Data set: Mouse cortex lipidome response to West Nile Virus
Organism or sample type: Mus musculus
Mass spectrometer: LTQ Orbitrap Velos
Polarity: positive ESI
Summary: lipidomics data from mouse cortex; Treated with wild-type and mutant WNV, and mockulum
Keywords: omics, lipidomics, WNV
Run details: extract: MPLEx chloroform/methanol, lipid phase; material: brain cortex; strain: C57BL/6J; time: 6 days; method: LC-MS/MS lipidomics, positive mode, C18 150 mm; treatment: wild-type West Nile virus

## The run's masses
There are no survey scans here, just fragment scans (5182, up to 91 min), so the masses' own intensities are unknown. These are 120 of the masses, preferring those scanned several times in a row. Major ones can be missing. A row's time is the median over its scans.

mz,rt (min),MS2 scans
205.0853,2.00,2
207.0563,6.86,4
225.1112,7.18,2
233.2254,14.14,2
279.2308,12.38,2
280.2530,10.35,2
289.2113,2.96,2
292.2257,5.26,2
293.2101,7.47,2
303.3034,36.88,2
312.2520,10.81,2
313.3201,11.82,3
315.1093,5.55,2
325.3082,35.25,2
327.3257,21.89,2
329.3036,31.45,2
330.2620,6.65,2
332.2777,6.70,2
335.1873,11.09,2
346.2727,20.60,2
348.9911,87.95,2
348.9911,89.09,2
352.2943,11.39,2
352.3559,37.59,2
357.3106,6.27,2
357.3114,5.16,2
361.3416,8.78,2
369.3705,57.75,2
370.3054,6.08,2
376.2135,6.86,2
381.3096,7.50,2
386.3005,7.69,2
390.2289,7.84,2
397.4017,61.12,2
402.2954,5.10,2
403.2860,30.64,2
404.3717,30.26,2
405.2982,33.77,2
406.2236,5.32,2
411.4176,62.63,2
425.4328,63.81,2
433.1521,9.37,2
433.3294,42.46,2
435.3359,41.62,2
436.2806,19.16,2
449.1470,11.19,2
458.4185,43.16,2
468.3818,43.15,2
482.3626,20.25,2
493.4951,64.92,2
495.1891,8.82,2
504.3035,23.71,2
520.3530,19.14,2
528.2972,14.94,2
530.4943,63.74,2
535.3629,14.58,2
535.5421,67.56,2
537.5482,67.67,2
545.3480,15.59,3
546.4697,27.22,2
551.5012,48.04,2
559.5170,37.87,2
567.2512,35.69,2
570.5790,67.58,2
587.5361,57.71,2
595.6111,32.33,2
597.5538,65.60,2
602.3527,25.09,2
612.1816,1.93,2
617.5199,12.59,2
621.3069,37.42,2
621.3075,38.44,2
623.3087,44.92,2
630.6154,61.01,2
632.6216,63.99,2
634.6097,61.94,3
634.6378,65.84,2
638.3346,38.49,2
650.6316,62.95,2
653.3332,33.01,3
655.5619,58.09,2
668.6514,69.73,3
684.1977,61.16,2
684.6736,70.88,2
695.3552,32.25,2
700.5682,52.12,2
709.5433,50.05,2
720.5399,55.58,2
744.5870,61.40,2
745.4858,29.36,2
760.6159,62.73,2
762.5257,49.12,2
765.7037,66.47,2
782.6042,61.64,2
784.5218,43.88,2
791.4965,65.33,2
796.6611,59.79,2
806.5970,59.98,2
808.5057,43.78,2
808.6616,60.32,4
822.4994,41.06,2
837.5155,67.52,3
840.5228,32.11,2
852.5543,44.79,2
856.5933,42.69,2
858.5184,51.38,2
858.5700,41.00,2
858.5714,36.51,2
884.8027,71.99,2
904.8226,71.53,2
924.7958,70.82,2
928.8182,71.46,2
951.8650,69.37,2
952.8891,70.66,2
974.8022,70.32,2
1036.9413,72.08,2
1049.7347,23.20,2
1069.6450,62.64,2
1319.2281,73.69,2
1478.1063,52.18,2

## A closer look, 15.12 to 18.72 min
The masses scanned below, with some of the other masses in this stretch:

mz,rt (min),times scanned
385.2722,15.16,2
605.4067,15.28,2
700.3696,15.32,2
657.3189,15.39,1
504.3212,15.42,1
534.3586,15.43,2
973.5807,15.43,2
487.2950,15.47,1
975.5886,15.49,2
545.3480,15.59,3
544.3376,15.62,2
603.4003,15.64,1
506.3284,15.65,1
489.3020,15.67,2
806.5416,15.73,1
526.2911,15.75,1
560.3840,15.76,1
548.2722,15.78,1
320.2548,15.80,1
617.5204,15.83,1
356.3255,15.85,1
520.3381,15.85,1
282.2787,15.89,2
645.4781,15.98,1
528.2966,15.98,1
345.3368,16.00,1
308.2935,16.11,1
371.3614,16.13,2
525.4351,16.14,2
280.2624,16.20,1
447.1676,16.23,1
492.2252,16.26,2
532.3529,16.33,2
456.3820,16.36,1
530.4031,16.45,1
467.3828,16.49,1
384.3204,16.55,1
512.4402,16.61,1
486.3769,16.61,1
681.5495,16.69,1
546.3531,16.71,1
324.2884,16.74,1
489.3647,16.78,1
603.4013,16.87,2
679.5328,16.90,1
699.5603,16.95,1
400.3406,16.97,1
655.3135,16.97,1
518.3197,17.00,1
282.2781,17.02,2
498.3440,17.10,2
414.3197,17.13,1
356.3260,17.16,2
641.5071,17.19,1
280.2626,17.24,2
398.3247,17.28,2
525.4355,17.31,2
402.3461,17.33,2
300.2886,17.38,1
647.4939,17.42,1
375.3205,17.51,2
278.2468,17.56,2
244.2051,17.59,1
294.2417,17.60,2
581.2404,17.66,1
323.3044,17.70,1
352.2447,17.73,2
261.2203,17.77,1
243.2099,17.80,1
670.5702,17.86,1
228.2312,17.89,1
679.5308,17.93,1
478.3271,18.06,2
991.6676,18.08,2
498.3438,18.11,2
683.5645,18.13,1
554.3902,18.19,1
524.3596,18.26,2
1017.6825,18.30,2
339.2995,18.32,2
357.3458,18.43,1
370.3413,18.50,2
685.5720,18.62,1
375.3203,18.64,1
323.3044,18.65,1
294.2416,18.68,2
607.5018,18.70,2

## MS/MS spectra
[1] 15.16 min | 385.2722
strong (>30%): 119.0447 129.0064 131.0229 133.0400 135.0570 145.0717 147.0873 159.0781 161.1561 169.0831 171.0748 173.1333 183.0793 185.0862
Best ion formula, uncertain: C25H37O3+. Some main peaks are unassigned, so the spectrum may be mixed.

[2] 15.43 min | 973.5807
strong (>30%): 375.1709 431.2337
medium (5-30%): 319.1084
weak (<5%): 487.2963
Best ion formula, uncertain: C58H87O8P2+.
Fragment ions: 319.1084 C17H20O4P+; 375.1709 C21H28O4P+; 431.2337 C25H36O4P+

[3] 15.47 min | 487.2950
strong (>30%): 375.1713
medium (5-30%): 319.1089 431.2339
[M+H]+ of C29H43O4P; best candidate, uncertain: CC(C)(C)c1cc2c(c(C(C)(C)C)c1)OP(=O)(O)Oc1c(cc(C(C)(C)C)cc1C(C)(C)C)C2. Likely class: Organic phosphoric acids and derivatives.
Candidates for C29H43O4P [M+H]+, with the chance of each: CC(C)(C)c1cc2c(c(C(C)(C)C)c1)OP(=O)(O)Oc1c(cc(C(C)(C)C)cc1C(C)(C)C)C2, p=0.54; CC(C)(C)c1ccc2c(C(C)(C)C)c1Cc1c(C(C)(C)C)ccc(c1C(C)(C)C)OP(=O)(O)O2, p=0.04; COP1(=O)Oc2c(cc(C(C)(C)C)cc2C(C)(C)C)-c2cc(C(C)(C)C)cc(C(C)(C)C)c2O1, p=0.04; CC(C)(C)c1cc2c(c(C(C)(C)C)c1)Cc1c(cc(C(C)(C)C)cc1C(C)(C)C)OP(=O)(O)O2, p=0.04; other, p=0.34
Fragment ions: 319.1089 C17H20O4P+; 375.1713 C21H28O4P+; 431.2339 C25H36O4P+ (loss of C4H8)

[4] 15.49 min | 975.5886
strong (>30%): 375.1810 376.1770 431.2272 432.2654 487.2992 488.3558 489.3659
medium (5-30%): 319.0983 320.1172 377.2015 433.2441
Best ion formula, uncertain: C58H87O8P2+. The selected precursor is its M+2 isotope peak.

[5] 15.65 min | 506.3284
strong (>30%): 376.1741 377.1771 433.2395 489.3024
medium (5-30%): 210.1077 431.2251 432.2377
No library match. Tentative formulas, best first: C29H48NO4S+ 0.24. Losses from the precursor: NH3 to 489.3024.

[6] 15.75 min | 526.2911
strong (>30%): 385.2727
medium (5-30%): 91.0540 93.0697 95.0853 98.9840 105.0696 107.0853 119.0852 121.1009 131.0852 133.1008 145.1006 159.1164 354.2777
Lipid: LPE 22:6 (C27H44NO7P, [M+H]+). Double-bond position and branching are not determined.
Fragment ions: 91.0540 C7H7+; 93.0697 C7H9+; 95.0853 C7H11+; 98.9840 H4O4P+; 105.0696 C8H9+; 107.0853 C8H11+; 119.0852 C9H11+; 121.1009 C9H13+; 131.0852 C10H11+; 133.1008 C10H13+; 145.1006 C11H13+; 159.1164 C12H15+; 354.2777 C24H36NO+; 385.2727 C25H37O3+

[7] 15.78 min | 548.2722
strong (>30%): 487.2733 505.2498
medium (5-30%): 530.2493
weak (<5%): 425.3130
Elutes with scan 6, and the two masses fit one molecule, C27H44NO7P, as [M+H]+ there and [M+Na]+ here. So this ion is probably C27H44NNaO7P+.

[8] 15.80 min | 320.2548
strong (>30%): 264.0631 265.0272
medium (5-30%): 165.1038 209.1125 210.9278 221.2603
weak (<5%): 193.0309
Best ion formula, uncertain: C18H35NNaO2+. This ion alone may not settle the call. Some main peaks are unassigned, so the spectrum may be mixed.

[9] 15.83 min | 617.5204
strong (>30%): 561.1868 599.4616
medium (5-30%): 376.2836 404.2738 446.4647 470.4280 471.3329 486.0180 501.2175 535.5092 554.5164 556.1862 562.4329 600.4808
The ion is C36H70N2NaO4+. This ion alone may not settle the call.

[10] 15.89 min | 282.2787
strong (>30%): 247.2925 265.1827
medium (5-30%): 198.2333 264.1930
The ion is C18H36NO+. A better scan would help confirm this. Some main peaks are unassigned, so the spectrum may be mixed.

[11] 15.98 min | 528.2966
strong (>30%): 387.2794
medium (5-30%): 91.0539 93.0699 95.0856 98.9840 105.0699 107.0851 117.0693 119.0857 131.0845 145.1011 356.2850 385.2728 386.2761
Best ion formula, uncertain: C27H45NO7P+. The selected precursor is its M+2 isotope peak.

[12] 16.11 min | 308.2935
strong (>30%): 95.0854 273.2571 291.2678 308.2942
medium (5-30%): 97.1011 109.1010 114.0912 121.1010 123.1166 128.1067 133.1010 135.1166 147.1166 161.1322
Likely the lipid FA 20:2 amide (C20H37NO, [M+H]+).
Fragment ions: 95.0854 C7H11+; 97.1011 C7H13+; 109.1010 C8H13+; 114.0912 C6H12NO+; 121.1010 C9H13+; 123.1166 C9H15+; 128.1067 C7H14NO+; 133.1010 C10H13+; 135.1166 C10H15+; 147.1166 C11H15+; 161.1322 C12H17+; 273.2571 C20H33+ (loss of H2O + NH3); 291.2678 C20H35O+ (loss of NH3); 308.2942 C20H38NO+ precursor

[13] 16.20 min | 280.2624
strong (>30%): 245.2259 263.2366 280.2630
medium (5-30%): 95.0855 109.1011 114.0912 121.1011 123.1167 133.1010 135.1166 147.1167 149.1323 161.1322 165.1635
A weak lead: FA 18:2 amide, C18H33NO, [M+H]+.
Fragment ions: 95.0855 C7H11+; 109.1011 C8H13+; 114.0912 C6H12NO+; 121.1011 C9H13+; 123.1167 C9H15+; 133.1010 C10H13+; 135.1166 C10H15+; 147.1167 C11H15+; 149.1323 C11H17+; 165.1635 C12H21+; 245.2259 C18H29+ (loss of H2O + NH3); 263.2366 C18H31O+ (loss of NH3); 280.2630 C18H34NO+ precursor

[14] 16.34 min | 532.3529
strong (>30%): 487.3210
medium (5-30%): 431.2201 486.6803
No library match. Tentative formulas, best first: C31H51NO4P+ 0.56. Top candidate: [M+H]+ of C31H50NO4P.

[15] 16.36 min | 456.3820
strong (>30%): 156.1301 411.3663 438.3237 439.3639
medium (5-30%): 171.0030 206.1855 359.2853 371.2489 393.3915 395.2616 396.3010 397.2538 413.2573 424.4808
Best ion formula, uncertain: C30H50NO2+. A better scan would help confirm this. Some main peaks are unassigned, so the spectrum may be mixed.

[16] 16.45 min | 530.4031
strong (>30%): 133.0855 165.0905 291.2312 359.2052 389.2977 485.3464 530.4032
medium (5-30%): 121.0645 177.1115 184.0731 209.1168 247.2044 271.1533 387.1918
C29H56NO7+; most likely C29H52O7 as [M+NH4]+. No structure assigned.
Candidates for C29H52O7 [M+NH4]+, with the chance of each: CCCCCCCCCc1ccc(OCCOCCOCCOCCOCCOCCOCC)cc1, p=0.10; CCCCCCCCC(C)(C)c1ccc(OCCOCCOCCOCCOCCOCCO)cc1 (in silico), p=0.03; other, p=0.87
Fragment ions: 121.0645 C8H9O+; 165.0905 C10H13O2+; 209.1168 C12H17O3+; 247.2044 C17H27O+; 271.1533 C14H23O5+; 291.2312 C19H31O2+; 359.2052 C18H31O7+; 485.3464 C27H49O7+ (loss of C2H7N); 530.4032 C29H56NO7+ precursor

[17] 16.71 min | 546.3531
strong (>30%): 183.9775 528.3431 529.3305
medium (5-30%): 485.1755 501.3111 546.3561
The ion is C28H53NO7P+. A better scan would help confirm this.

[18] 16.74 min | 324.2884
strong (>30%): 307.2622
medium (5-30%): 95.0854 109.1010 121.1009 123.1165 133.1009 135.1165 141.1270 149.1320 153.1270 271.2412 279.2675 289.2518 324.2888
Best ion formula, uncertain: C20H38NO2+. A better scan would help confirm this.
Fragment ions: 95.0854 C7H11+; 109.1010 C8H13+; 121.1009 C9H13+; 123.1165 C9H15+; 133.1009 C10H13+; 135.1165 C10H15+; 141.1270 C9H17O+; 149.1320 C11H17+; 153.1270 C10H17O+; 271.2412 C20H31+ (loss of 2 H2O + NH3); 279.2675 C19H35O+ (loss of CH3NO); 289.2518 C20H33O+ (loss of H2O + NH3); 307.2622 C20H35O2+ (loss of NH3); 324.2888 C20H38NO2+ precursor

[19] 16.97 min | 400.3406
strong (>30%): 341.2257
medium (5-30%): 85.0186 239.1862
Best ion formula, uncertain: C23H46NO4+. Some main peaks are unassigned, so the spectrum may be mixed.

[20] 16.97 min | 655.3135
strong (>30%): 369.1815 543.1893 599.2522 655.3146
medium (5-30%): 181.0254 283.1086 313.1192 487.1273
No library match. Tentative formulas, best first: C40H44N2NaO5+ 0.19. Losses from the precursor: C4H8 to 599.2522.

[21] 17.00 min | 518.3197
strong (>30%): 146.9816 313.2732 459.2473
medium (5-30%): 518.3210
A weak lead: LPC 16:0, C24H50NO7P, [M+Na]+.
Fragment ions: 146.9816 C2H5NaO4P+; 313.2732 C19H37O3+; 459.2473 C21H41NaO7P+ (loss of C3H9N); 518.3210 C24H50NNaO7P+ precursor

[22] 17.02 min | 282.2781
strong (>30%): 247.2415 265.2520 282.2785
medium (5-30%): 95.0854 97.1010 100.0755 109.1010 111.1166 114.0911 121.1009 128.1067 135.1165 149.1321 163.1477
A weak lead: FA 18:1 amide, C18H35NO, [M+H]+.
Fragment ions: 95.0854 C7H11+; 97.1010 C7H13+; 100.0755 C5H10NO+; 109.1010 C8H13+; 111.1166 C8H15+; 114.0911 C6H12NO+; 121.1009 C9H13+; 128.1067 C7H14NO+; 135.1165 C10H15+; 149.1321 C11H17+; 247.2415 C18H31+ (loss of H2O + NH3); 265.2520 C18H33O+ (loss of NH3); 282.2785 C18H36NO+ precursor

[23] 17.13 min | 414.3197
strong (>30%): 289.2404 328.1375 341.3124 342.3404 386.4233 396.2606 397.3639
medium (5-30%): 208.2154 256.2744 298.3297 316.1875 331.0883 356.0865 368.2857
The ion is C23H44NO5+. A better scan would help confirm this.

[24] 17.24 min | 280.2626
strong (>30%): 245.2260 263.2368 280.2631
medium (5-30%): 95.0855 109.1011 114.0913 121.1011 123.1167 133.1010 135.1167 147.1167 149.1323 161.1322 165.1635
A weak lead: FA 18:2 amide, C18H33NO, [M+H]+.
Fragment ions: 95.0855 C7H11+; 109.1011 C8H13+; 114.0913 C6H12NO+; 121.1011 C9H13+; 123.1167 C9H15+; 133.1010 C10H13+; 135.1167 C10H15+; 147.1167 C11H15+; 149.1323 C11H17+; 165.1635 C12H21+; 245.2260 C18H29+ (loss of H2O + NH3); 263.2368 C18H31O+ (loss of NH3); 280.2631 C18H34NO+ precursor

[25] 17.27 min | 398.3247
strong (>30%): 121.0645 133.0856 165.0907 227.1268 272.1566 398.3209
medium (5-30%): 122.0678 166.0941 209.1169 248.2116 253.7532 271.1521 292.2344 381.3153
Best ion formula, uncertain: C23H44NO4+.
Fragment ions: 121.0645 C8H9O+; 165.0907 C10H13O2+; 209.1169 C12H17O3+; 227.1268 C12H19O4+; 398.3209 C23H44NO4+ precursor

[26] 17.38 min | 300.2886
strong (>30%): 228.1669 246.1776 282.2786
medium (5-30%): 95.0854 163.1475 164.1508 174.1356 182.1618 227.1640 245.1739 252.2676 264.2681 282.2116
C18H38NO2+; most likely C18H37NO2 as [M+H]+. No structure assigned.
Fragment ions: 95.0854 C7H11+; 163.1475 C12H19+; 252.2676 C17H34N+ (loss of CH4O2); 264.2681 C18H34N+ (loss of 2 H2O); 282.2786 C18H36NO+ (loss of H2O)

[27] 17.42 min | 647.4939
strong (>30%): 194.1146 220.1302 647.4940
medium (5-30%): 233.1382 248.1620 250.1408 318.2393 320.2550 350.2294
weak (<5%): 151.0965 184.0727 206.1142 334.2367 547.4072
C36H68N2NaO6+; most likely C36H68N2O6 as [M+Na]+. No structure assigned.
Fragment ions: 151.0965 C6H15O4+; 194.1146 C9H17NNaO2+; 206.1142 C10H17NNaO2+; 220.1302 C11H19NNaO2+; 233.1382 C11H21O5+; 248.1620 C13H23NNaO2+; 250.1408 C12H21NNaO3+; 318.2393 C18H33NNaO2+; 320.2550 C18H35NNaO2+; 334.2367 C20H32NO3+; 350.2294 C18H33NNaO4+; 547.4072 C30H56N2NaO5+; 647.4940 C36H68N2NaO6+ precursor

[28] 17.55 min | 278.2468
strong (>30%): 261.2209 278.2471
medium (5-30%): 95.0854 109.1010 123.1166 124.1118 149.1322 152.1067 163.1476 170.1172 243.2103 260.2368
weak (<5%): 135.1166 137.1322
A weak lead: FA 18:3 amide, C18H31NO, [M+H]+.
Fragment ions: 95.0854 C7H11+; 109.1010 C8H13+; 123.1166 C9H15+; 124.1118 C8H14N+; 135.1166 C10H15+; 137.1322 C10H17+; 149.1322 C11H17+; 152.1067 C9H14NO+; 163.1476 C12H19+; 243.2103 C18H27+ (loss of H2O + NH3); 260.2368 C18H30N+ (loss of H2O); 261.2209 C18H29O+ (loss of NH3); 278.2471 C18H32NO+ precursor

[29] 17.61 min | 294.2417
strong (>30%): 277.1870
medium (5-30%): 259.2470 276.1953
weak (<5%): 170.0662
The ion is C18H32NO2+. A better scan would help confirm this. Some main peaks are unassigned, so the spectrum may be mixed.

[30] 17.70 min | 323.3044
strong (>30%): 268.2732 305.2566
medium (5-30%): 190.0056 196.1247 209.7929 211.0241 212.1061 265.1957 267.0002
The ion is C20H39N2O+. A better scan would help confirm this. Some main peaks are unassigned, so the spectrum may be mixed.

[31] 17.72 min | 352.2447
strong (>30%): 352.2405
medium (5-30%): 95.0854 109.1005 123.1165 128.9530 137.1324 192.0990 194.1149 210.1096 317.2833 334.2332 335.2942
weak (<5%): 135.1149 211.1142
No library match. Formula: undetermined. Small ions: 137.1324 C10H17+, 123.1165 C9H15+, 109.1005 C8H13+, 95.0854 C7H11+.

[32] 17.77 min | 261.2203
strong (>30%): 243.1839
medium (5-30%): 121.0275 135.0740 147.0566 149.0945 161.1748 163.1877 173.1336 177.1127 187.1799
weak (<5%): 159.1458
The ion is C18H29O+. A better scan would help confirm this. Some main peaks are unassigned, so the spectrum may be mixed.

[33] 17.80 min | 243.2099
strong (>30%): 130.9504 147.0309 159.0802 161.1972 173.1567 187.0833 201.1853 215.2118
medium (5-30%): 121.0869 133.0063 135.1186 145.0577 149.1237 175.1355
Best ion formula, uncertain: C18H27+. This ion alone may not settle the call. Some main peaks are unassigned, so the spectrum may be mixed.

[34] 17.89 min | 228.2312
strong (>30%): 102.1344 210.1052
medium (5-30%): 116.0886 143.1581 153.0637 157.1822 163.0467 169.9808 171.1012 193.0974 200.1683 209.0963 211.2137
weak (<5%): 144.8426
Best ion formula, uncertain: C14H30NO+. A better scan would help confirm this.

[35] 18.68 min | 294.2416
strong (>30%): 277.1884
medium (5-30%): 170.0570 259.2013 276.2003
The ion is C18H32NO2+. A better scan would help confirm this. Some main peaks are unassigned, so the spectrum may be mixed.

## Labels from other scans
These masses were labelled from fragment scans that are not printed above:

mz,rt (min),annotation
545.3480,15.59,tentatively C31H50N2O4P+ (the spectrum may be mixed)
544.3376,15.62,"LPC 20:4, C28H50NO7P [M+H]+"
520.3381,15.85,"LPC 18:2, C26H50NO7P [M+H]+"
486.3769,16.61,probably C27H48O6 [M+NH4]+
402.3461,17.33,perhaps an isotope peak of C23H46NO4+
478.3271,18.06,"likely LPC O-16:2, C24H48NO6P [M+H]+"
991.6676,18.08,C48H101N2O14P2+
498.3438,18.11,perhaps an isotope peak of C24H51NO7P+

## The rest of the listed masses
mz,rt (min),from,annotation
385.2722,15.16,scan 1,tentatively C25H37O3+ (the spectrum may be mixed)
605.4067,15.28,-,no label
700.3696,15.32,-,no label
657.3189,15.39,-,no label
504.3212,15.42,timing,"probably [M+NH4]+ of the molecule that gives 487.2950 (C29H43O4P), usually a lab contaminant"
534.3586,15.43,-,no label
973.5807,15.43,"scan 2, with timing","probably [2M+H]+ of the molecule that gives 487.2950 (C29H43O4P), usually a lab contaminant"
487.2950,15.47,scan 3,"tentatively CC(C)(C)c1cc2c(c(C(C)(C)C)c1)OP(=O)(O)Oc1c(cc(C(C)(C)C)cc1C(C)(C)C)C2, C29H43O4P [M+H]+, usually a lab contaminant"
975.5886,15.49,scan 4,perhaps an isotope peak of C58H87O8P2+
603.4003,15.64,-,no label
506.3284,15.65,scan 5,no label
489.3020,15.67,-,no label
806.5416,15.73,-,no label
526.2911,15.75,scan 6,"LPE 22:6, C27H44NO7P [M+H]+"
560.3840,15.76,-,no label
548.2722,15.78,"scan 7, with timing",probably [M+Na]+ of the molecule that gives 526.2911 (LPE 22:6)
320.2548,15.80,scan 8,tentatively C18H35NNaO2+ (the spectrum may be mixed)
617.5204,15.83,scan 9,probably C36H70N2NaO4+
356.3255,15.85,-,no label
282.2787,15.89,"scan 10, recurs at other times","probably C18H36NO+ (the spectrum may be mixed) (perhaps background, or a peak's tail)"
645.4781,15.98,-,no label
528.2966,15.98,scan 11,perhaps an isotope peak of C27H45NO7P+
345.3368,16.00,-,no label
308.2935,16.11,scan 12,"likely FA 20:2 amide, C20H37NO [M+H]+"
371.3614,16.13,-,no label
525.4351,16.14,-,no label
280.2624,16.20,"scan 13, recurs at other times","tentatively FA 18:2 amide, C18H33NO [M+H]+ (perhaps background, or a peak's tail)"
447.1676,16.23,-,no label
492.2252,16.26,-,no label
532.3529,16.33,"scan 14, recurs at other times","no label (perhaps background, or a peak's tail)"
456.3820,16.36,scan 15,tentatively C30H50NO2+ (the spectrum may be mixed)
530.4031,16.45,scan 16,probably C29H52O7 [M+NH4]+
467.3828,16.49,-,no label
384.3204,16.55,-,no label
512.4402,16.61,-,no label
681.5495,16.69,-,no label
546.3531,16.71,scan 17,probably C28H53NO7P+
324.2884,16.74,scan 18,tentatively C20H38NO2+
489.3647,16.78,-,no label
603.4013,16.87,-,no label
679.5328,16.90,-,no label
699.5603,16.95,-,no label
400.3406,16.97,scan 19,tentatively C23H46NO4+ (the spectrum may be mixed)
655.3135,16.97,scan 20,no label
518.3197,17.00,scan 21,"tentatively LPC 16:0, C24H50NO7P [M+Na]+"
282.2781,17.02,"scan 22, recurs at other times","tentatively FA 18:1 amide, C18H35NO [M+H]+, usually a lab contaminant (perhaps background, or a peak's tail)"
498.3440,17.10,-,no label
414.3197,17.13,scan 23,probably C23H44NO5+
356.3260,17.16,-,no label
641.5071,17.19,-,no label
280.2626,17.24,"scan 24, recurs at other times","tentatively FA 18:2 amide, C18H33NO [M+H]+ (perhaps background, or a peak's tail)"
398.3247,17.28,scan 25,tentatively C23H44NO4+
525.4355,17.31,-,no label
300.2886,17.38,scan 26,probably C18H37NO2 [M+H]+
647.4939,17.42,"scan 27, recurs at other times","probably C36H68N2O6 [M+Na]+ (perhaps background, or a peak's tail)"
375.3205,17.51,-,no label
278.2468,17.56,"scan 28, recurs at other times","tentatively FA 18:3 amide, C18H31NO [M+H]+ (perhaps background, or a peak's tail)"
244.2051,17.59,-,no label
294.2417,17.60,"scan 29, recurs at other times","probably C18H32NO2+ (the spectrum may be mixed) (perhaps background, or a peak's tail)"
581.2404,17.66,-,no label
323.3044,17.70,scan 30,probably C20H39N2O+ (the spectrum may be mixed)
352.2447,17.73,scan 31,no label
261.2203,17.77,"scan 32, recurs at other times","probably C18H29O+ (the spectrum may be mixed) (perhaps background, or a peak's tail)"
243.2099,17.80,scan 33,tentatively C18H27+ (the spectrum may be mixed)
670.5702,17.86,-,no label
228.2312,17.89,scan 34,tentatively C14H30NO+
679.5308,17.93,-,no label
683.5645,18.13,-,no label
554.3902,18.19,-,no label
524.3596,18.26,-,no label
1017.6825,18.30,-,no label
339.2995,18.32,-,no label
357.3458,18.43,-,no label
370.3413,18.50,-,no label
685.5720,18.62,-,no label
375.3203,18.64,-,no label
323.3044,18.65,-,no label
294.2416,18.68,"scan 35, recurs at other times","probably C18H32NO2+ (the spectrum may be mixed) (perhaps background, or a peak's tail)"
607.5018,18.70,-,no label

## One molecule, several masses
- At 15.47 min, 3 masses probably come from one molecule, tentatively CC(C)(C)c1cc2c(c(C(C)(C)C)c1)OP(=O)(O)Oc1c(cc(C(C)(C)C)cc1C(C)(C)C)C2 (C29H43O4P), usually a lab contaminant: 487.2950 [M+H]+, 504.3212 [M+NH4]+ and 973.5807 [2M+H]+.
- At 15.75 min, 2 masses probably come from one molecule, LPE 22:6 (C27H44NO7P): 526.2911 [M+H]+ and 548.2722 [M+Na]+.